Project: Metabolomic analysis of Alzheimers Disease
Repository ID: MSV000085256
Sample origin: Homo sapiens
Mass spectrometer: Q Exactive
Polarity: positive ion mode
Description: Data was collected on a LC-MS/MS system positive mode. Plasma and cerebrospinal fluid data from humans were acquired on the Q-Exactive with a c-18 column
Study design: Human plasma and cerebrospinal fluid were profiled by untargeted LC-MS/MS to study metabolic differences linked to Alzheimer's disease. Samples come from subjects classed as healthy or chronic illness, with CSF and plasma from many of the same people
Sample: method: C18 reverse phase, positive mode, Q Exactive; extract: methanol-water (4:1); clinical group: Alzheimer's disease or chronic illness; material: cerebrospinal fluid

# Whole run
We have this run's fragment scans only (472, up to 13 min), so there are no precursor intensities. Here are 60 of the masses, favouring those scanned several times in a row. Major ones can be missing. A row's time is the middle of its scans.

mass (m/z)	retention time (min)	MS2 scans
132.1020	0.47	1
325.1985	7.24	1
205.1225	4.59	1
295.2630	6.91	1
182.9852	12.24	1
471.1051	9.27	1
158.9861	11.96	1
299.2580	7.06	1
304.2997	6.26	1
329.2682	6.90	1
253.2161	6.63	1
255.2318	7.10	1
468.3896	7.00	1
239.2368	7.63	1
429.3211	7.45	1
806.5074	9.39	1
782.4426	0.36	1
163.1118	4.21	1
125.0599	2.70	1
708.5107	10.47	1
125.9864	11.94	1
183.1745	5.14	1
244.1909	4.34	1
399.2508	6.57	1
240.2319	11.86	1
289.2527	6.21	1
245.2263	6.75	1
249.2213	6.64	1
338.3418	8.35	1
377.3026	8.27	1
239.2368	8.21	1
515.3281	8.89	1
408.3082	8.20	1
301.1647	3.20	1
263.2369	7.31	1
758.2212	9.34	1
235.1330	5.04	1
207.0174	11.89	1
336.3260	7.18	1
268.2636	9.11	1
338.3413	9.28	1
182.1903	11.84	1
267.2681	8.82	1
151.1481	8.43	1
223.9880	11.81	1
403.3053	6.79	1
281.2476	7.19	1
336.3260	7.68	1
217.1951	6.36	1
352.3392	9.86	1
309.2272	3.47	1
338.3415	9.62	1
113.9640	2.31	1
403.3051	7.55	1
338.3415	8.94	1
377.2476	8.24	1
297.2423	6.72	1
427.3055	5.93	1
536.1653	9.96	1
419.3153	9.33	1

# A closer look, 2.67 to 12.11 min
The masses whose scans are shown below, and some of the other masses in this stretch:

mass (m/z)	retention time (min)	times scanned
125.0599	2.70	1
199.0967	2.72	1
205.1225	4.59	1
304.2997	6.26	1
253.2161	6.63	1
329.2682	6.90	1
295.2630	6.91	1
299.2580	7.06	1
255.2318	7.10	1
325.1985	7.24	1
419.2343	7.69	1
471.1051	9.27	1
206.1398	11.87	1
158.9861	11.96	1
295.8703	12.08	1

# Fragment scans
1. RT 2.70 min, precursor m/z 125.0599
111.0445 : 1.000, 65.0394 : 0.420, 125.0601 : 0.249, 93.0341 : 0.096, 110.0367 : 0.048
[M+H]+ of C7H8O2, probably Guaiacol, COc1ccccc1O. Likely class: Phenols.
Ranked candidates for C7H8O2 [M+H]+:
  Guaiacol, COc1ccccc1O 86%
  methyl cyclopenta-1,4-diene-1-carboxylate, COC(=O)C1=CCC=C1 6%
  other 8%
Peak assignments:
  125.0601: precursor
  111.0445: C6H7O2+ (CH2 lost)
  93.0341: C6H5O+ (CH4O lost)
  65.0394: C5H5+ (C2H4O2 lost)

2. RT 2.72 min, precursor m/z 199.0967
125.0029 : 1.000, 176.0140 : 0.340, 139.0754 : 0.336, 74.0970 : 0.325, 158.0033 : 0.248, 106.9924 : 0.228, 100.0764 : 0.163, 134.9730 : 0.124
Tentative composition C10H15O4+.

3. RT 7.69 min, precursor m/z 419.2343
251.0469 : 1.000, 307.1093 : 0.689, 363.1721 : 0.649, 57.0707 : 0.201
Composition C24H36O4P+; not identified further. May be an in-source fragment.

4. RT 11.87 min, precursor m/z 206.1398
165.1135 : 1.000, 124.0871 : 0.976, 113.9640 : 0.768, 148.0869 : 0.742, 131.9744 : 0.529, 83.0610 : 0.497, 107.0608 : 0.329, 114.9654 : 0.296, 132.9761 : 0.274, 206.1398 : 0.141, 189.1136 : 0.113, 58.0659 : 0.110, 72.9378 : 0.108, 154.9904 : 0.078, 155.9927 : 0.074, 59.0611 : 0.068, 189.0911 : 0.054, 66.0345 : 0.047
Composition C10H16N5+; not identified further. This scan alone may not settle the call.
Peak assignments:
  206.1398: precursor
  189.1136: C10H13N4+ (NH3 lost)
  165.1135: C8H13N4+ (C2H3N lost)
  148.0869: C8H10N3+ (C2H6N2 lost)
  124.0871: C6H10N3+ (C4H6N2 lost)
  107.0608: C6H7N2+ (C4H9N3 lost)
  83.0610: C4H7N2+
  66.0345: C4H4N+
  59.0611: C2H7N2+
  58.0659: C3H8N+

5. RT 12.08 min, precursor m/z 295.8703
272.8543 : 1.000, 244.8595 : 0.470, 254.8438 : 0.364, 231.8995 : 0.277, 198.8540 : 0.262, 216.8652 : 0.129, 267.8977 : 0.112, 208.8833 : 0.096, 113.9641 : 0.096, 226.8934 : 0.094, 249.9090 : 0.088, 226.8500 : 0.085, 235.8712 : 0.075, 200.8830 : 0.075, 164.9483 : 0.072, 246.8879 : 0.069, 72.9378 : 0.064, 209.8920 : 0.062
Likely inorganic or metal-containing ion.

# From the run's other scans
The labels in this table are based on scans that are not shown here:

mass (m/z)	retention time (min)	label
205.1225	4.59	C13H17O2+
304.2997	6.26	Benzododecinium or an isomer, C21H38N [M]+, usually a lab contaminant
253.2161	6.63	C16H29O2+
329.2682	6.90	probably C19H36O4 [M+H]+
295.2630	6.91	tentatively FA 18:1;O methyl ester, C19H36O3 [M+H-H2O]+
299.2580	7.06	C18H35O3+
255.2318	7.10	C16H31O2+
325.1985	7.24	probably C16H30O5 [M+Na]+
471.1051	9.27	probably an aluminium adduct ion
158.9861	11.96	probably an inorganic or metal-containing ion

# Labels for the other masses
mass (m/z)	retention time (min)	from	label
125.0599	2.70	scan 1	likely Guaiacol, C7H8O2 [M+H]+
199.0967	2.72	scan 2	tentatively C10H15O4+
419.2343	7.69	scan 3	probably C24H36O4P+
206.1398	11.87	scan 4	probably C10H16N5+
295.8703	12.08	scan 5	probably an inorganic or metal-containing ion